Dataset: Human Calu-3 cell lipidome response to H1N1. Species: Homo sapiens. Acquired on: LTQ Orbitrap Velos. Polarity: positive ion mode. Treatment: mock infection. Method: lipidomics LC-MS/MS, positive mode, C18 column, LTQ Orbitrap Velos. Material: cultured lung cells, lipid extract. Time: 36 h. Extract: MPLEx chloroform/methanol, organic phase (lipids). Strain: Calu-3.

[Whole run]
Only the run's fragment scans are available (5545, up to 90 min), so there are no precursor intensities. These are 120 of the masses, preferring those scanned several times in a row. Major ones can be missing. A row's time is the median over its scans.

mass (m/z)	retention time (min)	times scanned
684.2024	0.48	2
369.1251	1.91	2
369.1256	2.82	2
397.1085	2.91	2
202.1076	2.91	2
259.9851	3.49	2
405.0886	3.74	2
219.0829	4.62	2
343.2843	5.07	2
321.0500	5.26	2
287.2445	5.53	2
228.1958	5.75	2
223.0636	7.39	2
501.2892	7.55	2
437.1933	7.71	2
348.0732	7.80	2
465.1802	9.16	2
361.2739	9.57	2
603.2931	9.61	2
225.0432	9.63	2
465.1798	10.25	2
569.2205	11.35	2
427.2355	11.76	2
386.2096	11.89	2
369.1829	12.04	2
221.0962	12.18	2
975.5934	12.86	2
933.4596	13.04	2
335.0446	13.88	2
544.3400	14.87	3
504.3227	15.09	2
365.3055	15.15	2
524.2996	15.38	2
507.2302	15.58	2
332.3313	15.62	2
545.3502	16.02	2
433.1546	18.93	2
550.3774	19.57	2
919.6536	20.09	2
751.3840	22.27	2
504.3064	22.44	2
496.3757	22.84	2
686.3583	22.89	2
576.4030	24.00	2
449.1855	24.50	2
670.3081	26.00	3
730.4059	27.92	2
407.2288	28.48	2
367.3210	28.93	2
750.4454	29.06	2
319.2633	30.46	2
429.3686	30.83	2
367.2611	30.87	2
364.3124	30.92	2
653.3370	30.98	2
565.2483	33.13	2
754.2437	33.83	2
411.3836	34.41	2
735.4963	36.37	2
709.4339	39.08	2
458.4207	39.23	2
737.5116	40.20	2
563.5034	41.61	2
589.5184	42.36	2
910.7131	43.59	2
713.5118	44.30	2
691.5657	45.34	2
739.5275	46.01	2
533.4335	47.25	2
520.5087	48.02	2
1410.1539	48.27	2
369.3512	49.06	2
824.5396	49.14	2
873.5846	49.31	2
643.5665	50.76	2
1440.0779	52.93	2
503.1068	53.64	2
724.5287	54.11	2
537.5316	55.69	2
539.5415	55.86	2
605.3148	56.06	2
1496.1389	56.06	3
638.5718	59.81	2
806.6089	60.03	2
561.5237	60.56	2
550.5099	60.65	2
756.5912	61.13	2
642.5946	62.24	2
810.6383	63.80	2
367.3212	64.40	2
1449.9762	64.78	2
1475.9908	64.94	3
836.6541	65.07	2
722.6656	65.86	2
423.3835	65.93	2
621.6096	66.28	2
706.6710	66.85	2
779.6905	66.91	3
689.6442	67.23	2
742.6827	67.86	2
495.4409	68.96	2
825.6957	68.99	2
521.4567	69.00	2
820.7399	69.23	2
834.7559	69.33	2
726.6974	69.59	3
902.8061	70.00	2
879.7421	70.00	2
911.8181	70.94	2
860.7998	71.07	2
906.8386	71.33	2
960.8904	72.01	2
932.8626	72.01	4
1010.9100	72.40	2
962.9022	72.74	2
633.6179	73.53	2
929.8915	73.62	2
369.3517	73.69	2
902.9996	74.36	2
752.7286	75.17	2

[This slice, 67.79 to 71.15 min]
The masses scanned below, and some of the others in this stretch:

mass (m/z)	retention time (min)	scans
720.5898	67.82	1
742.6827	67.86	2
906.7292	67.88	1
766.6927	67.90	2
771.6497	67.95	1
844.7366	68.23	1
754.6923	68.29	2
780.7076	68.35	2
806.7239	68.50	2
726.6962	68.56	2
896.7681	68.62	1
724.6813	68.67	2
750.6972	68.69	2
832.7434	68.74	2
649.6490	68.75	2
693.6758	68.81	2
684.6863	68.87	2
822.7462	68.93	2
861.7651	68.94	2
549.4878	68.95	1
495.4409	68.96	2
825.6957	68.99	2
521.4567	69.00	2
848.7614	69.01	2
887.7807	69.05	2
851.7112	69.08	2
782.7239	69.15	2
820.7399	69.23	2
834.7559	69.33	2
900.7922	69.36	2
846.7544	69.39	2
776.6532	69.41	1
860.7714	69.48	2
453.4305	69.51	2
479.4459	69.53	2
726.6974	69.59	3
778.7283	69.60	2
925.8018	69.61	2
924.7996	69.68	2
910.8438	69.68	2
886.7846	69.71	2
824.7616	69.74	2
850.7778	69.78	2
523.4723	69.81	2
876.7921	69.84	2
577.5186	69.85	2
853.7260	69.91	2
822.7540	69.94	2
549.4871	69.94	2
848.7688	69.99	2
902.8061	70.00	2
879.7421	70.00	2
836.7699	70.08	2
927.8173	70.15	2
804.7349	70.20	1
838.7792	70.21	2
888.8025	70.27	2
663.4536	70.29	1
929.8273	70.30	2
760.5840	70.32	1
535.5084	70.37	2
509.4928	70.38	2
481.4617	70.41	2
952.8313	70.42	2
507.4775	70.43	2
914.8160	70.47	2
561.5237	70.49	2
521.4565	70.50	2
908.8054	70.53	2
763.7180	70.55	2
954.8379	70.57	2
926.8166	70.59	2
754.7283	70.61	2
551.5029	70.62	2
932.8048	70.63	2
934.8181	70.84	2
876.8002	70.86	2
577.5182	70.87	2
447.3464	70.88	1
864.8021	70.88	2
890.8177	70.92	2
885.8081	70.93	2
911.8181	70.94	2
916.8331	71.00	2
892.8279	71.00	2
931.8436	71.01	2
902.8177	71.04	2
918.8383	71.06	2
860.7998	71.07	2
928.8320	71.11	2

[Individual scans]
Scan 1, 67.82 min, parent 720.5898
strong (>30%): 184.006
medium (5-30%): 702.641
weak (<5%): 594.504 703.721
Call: Tentative composition C40H83NO7P+. This scan alone may not settle the call.

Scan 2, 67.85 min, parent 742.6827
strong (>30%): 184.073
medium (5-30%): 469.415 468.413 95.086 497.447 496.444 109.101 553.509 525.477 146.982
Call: Low-mass fragments fit 109.101 C8H13+, 95.086 C7H11+.

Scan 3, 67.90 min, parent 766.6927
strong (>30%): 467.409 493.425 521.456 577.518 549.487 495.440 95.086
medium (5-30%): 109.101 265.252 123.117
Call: [M+NH4]+ of TG 44:1, C47H88O6 (rule-based lipid annotation).

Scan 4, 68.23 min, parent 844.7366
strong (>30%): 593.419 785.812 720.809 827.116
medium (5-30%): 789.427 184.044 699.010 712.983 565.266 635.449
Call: Tentative composition C53H98NO6+. This scan alone may not settle the call.

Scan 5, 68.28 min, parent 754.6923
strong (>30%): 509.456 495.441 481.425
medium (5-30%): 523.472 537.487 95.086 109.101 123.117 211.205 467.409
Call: triacylglycerol; TG 43:0; C46H88O6; [M+NH4]+.

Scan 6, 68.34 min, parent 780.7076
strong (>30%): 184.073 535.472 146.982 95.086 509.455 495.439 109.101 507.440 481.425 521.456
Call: triacylglycerol; TG 45:1; C48H90O6; [M+NH4]+.

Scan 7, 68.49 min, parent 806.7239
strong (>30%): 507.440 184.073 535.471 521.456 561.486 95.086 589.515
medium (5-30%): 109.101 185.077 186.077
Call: [M+NH4]+ of TG 47:2, C50H92O6 (rule-based lipid annotation). Only the total of carbons and double bonds is known.

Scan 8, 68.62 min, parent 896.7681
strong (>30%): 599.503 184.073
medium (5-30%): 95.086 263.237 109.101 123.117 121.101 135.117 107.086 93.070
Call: Lipid: TG 54:6 (C57H98O6, [M+NH4]+).

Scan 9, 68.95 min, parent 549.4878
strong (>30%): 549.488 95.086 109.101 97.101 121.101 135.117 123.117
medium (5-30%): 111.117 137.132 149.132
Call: The ion is C35H65O4+. Likely class: Glycerolipids.

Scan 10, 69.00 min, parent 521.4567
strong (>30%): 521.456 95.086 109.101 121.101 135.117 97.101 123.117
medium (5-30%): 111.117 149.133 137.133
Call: The ion is C33H61O4+. Likely class: Glycerolipids.

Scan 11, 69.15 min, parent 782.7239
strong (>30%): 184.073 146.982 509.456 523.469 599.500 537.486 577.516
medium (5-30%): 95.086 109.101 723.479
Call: [M+NH4]+ of TG 45:0, C48H92O6 (rule-based lipid annotation).

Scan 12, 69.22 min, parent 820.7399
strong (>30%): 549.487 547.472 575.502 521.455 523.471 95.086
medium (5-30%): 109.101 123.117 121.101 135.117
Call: triacylglycerol; TG 48:2; C51H94O6; [M+NH4]+.

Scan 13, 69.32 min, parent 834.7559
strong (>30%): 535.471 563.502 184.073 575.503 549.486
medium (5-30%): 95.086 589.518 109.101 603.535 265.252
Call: Lipid: TG 49:2 (C52H96O6, [M+NH4]+).

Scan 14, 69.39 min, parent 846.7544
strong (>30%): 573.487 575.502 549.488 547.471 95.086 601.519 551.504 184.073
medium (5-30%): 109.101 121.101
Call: Lipid: TG 50:3 (C53H96O6, [M+NH4]+).

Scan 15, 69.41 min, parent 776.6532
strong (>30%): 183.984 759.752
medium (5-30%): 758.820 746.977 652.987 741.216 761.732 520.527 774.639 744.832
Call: Tentative composition C44H91NO7P+.

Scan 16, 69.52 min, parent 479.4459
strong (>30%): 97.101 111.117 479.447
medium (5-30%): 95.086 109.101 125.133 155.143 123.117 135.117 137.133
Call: Tentative composition C31H59O3+.

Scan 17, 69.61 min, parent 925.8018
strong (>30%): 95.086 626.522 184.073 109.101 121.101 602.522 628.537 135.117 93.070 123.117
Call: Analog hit: TG 54:6 | [M+NH4]+ | delta +29.0265 | +CH3N. Ion C58H105N2O6+, neutral C58H101NO6. The formula is firmer than the structure.

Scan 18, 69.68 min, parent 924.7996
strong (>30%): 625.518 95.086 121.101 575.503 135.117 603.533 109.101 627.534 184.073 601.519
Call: [M+NH4]+ of TG 56:6, C59H102O6 (rule-based lipid annotation).

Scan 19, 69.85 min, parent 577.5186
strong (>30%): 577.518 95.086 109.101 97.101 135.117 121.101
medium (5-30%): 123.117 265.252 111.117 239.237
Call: The ion is C37H69O4+. Likely class: Glycerolipids.

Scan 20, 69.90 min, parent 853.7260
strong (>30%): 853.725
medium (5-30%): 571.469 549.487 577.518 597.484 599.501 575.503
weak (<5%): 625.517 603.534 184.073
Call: Tentative composition C53H98NaO6+.

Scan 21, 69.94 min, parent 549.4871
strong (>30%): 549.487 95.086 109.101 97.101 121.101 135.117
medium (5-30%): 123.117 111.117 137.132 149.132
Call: The ion is C35H65O4+. Likely class: Glycerolipids.

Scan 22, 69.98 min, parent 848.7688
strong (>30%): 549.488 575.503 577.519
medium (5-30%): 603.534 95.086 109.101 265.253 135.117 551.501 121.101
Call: triacylglycerol; TG 50:2; C53H98O6; [M+NH4]+.

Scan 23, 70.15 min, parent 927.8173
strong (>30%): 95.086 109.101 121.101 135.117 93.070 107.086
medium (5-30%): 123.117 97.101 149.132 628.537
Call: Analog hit: TG 56:5 | [M+NH4]+ | delta +0.9952 | +N -CH. Ion C58H107N2O6+, neutral C58H103NO6. Treat the relationship as a lead only.

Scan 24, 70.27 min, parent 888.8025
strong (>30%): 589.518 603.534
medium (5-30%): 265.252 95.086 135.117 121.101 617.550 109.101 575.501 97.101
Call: [M+NH4]+ of TG 53:3, C56H102O6 (rule-based lipid annotation).

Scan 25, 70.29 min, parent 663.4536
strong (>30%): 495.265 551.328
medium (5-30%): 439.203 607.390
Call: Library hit: Tris(2,4-di-tert-butylphenyl)phosphate; C42H63O4P; [M+H]+; CC(C)(C)c1cc(C(C)(C)C)ccc1OP(=O)(Oc1ccc(C(C)(C)C)cc1C(C)(C)C)Oc1ccc(C(C)(C)C)cc1C(C)(C)C.

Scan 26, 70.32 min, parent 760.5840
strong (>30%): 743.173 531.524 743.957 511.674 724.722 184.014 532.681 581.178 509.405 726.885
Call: Tentative composition C42H83NO8P+.

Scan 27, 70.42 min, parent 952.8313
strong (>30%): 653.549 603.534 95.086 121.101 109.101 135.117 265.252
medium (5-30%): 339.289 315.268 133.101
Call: Lipid: TG 58:6 (C61H106O6, [M+NH4]+).

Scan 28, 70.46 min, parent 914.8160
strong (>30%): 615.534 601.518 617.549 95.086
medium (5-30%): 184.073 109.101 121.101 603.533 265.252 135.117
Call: triacylglycerol; TG 55:4; C58H104O6; [M+NH4]+.

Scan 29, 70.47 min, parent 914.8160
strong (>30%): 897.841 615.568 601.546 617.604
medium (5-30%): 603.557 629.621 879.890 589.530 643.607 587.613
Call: Tentative composition C58H108NO6+.

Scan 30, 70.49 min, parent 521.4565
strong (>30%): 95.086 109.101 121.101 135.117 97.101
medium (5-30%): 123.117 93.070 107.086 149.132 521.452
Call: The ion is C33H61O4+. Likely class: Glycerolipids.

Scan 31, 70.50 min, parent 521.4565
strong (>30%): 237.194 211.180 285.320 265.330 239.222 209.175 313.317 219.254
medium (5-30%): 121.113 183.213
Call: The ion is C33H61O4+. This scan alone may not settle the call.

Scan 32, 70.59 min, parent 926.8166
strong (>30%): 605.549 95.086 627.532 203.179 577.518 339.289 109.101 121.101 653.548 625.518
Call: triacylglycerol; TG 56:5; C59H104O6; [M+NH4]+.

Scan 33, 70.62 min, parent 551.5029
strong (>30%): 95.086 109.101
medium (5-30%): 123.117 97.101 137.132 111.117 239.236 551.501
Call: The ion is C35H67O4+.

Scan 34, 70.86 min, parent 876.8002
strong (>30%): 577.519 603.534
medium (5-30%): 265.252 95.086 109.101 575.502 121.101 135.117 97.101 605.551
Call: [M+NH4]+ of TG 52:2, C55H102O6 (rule-based lipid annotation).

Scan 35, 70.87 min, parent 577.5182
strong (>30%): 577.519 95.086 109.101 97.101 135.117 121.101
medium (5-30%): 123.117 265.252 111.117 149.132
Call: The ion is C37H69O4+. Likely class: Glycerolipids.

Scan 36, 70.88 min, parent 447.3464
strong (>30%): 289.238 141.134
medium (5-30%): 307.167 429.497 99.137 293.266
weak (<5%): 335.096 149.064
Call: Tentative composition C28H47O4+.

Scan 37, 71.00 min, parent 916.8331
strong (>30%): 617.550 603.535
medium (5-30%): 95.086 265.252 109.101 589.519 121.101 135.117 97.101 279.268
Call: Lipid: TG 55:3 (C58H106O6, [M+NH4]+).

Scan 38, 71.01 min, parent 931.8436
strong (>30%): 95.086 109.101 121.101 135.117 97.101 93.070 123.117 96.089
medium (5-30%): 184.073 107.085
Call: Tentative composition C58H111N2O6+. Another ion of the same compound would help confirm this.

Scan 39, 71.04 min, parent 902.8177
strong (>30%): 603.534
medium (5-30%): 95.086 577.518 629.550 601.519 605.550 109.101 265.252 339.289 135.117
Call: triacylglycerol; TG 54:3; C57H104O6; [M+NH4]+.

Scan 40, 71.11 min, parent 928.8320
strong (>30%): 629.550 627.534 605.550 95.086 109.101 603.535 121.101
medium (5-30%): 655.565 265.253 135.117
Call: triacylglycerol; TG 56:4; C59H106O6; [M+NH4]+.

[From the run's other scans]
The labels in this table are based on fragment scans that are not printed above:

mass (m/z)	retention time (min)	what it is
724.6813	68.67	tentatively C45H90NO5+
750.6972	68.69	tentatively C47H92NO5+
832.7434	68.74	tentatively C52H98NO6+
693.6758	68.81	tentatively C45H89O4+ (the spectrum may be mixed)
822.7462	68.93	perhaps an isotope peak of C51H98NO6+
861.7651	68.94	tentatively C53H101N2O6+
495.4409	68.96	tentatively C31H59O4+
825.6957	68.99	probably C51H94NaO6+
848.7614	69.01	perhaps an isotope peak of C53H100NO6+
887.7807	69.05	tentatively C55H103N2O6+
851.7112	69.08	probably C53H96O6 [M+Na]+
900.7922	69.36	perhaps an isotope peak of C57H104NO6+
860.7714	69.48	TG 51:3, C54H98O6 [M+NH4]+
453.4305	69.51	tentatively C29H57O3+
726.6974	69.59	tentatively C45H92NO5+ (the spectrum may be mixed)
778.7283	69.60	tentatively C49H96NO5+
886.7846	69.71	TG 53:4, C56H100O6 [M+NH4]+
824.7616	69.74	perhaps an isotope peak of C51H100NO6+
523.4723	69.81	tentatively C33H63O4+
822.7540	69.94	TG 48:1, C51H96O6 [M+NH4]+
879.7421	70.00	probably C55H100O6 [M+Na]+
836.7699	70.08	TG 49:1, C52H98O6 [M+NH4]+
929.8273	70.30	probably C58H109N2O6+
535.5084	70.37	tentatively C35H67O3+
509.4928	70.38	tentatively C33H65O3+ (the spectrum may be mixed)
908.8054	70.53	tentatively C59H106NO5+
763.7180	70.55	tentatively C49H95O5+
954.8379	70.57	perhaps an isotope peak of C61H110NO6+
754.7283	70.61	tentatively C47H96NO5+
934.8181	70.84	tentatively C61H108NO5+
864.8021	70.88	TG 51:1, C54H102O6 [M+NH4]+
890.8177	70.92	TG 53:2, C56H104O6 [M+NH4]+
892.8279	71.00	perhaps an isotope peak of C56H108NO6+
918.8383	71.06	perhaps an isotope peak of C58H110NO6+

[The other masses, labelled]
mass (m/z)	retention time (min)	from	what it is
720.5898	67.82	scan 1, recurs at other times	tentatively C40H83NO7P+ (perhaps background, or a peak's tail)
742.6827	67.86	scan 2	unknown
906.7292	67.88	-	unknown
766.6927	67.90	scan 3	TG 44:1, C47H88O6 [M+NH4]+
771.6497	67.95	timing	probably [M+Na]+ of the molecule that gives 766.6927 (TG 44:1)
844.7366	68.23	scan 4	tentatively C53H98NO6+
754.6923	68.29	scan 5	TG 43:0, C46H88O6 [M+NH4]+
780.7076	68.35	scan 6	TG 45:1, C48H90O6 [M+NH4]+
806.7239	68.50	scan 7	TG 47:2, C50H92O6 [M+NH4]+
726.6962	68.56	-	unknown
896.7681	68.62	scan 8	TG 54:6, C57H98O6 [M+NH4]+
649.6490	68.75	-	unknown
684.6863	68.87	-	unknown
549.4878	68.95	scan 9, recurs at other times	C35H65O4+ (perhaps background, or a peak's tail)
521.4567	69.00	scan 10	C33H61O4+
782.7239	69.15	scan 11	TG 45:0, C48H92O6 [M+NH4]+
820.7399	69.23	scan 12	TG 48:2, C51H94O6 [M+NH4]+
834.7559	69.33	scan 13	TG 49:2, C52H96O6 [M+NH4]+
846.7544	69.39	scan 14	TG 50:3, C53H96O6 [M+NH4]+
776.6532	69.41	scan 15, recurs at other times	tentatively C44H91NO7P+ (perhaps background, or a peak's tail)
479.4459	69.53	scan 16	tentatively C31H59O3+
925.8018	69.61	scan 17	probably C58H101NO6 [M+NH4]+
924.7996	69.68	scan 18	TG 56:6, C59H102O6 [M+NH4]+
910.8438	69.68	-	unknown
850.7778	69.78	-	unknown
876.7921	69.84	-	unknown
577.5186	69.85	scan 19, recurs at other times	C37H69O4+ (perhaps background, or a peak's tail)
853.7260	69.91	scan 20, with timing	probably [M+Na]+ of the molecule that gives 848.7688 (TG 50:2)
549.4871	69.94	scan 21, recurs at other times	C35H65O4+ (perhaps background, or a peak's tail)
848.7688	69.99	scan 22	TG 50:2, C53H98O6 [M+NH4]+
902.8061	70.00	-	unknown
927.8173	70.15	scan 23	probably C58H103NO6 [M+NH4]+
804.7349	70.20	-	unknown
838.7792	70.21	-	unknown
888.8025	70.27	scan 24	TG 53:3, C56H102O6 [M+NH4]+
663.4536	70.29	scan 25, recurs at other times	putatively Tris(2,4-di-tert-butylphenyl)phosphate, C42H63O4P [M+H]+, usually a lab contaminant (perhaps background, or a peak's tail)
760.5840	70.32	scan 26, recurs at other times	tentatively C42H83NO8P+ (perhaps background, or a peak's tail)
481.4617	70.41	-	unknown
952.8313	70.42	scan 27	TG 58:6, C61H106O6 [M+NH4]+
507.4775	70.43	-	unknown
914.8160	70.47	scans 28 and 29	TG 55:4, C58H104O6 [M+NH4]+
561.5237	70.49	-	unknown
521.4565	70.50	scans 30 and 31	C33H61O4+
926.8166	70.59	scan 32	TG 56:5, C59H104O6 [M+NH4]+
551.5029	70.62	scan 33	C35H67O4+
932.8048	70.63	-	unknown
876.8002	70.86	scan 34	TG 52:2, C55H102O6 [M+NH4]+
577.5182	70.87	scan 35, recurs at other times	C37H69O4+ (perhaps background, or a peak's tail)
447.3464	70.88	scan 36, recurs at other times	tentatively C28H47O4+ (perhaps background, or a peak's tail)
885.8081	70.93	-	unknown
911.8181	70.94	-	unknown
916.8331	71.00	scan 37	TG 55:3, C58H106O6 [M+NH4]+
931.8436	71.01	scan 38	tentatively C58H111N2O6+
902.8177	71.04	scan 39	TG 54:3, C57H104O6 [M+NH4]+
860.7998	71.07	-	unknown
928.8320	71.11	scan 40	TG 56:4, C59H106O6 [M+NH4]+

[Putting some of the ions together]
- At 67.90 min, 2 masses probably come from one molecule, TG 44:1 (C47H88O6): 766.6927 [M+NH4]+ and 771.6497 [M+Na]+.
- At 69.99 min, 2 masses probably come from one molecule, TG 50:2 (C53H98O6): 848.7688 [M+NH4]+ and 853.7260 [M+Na]+.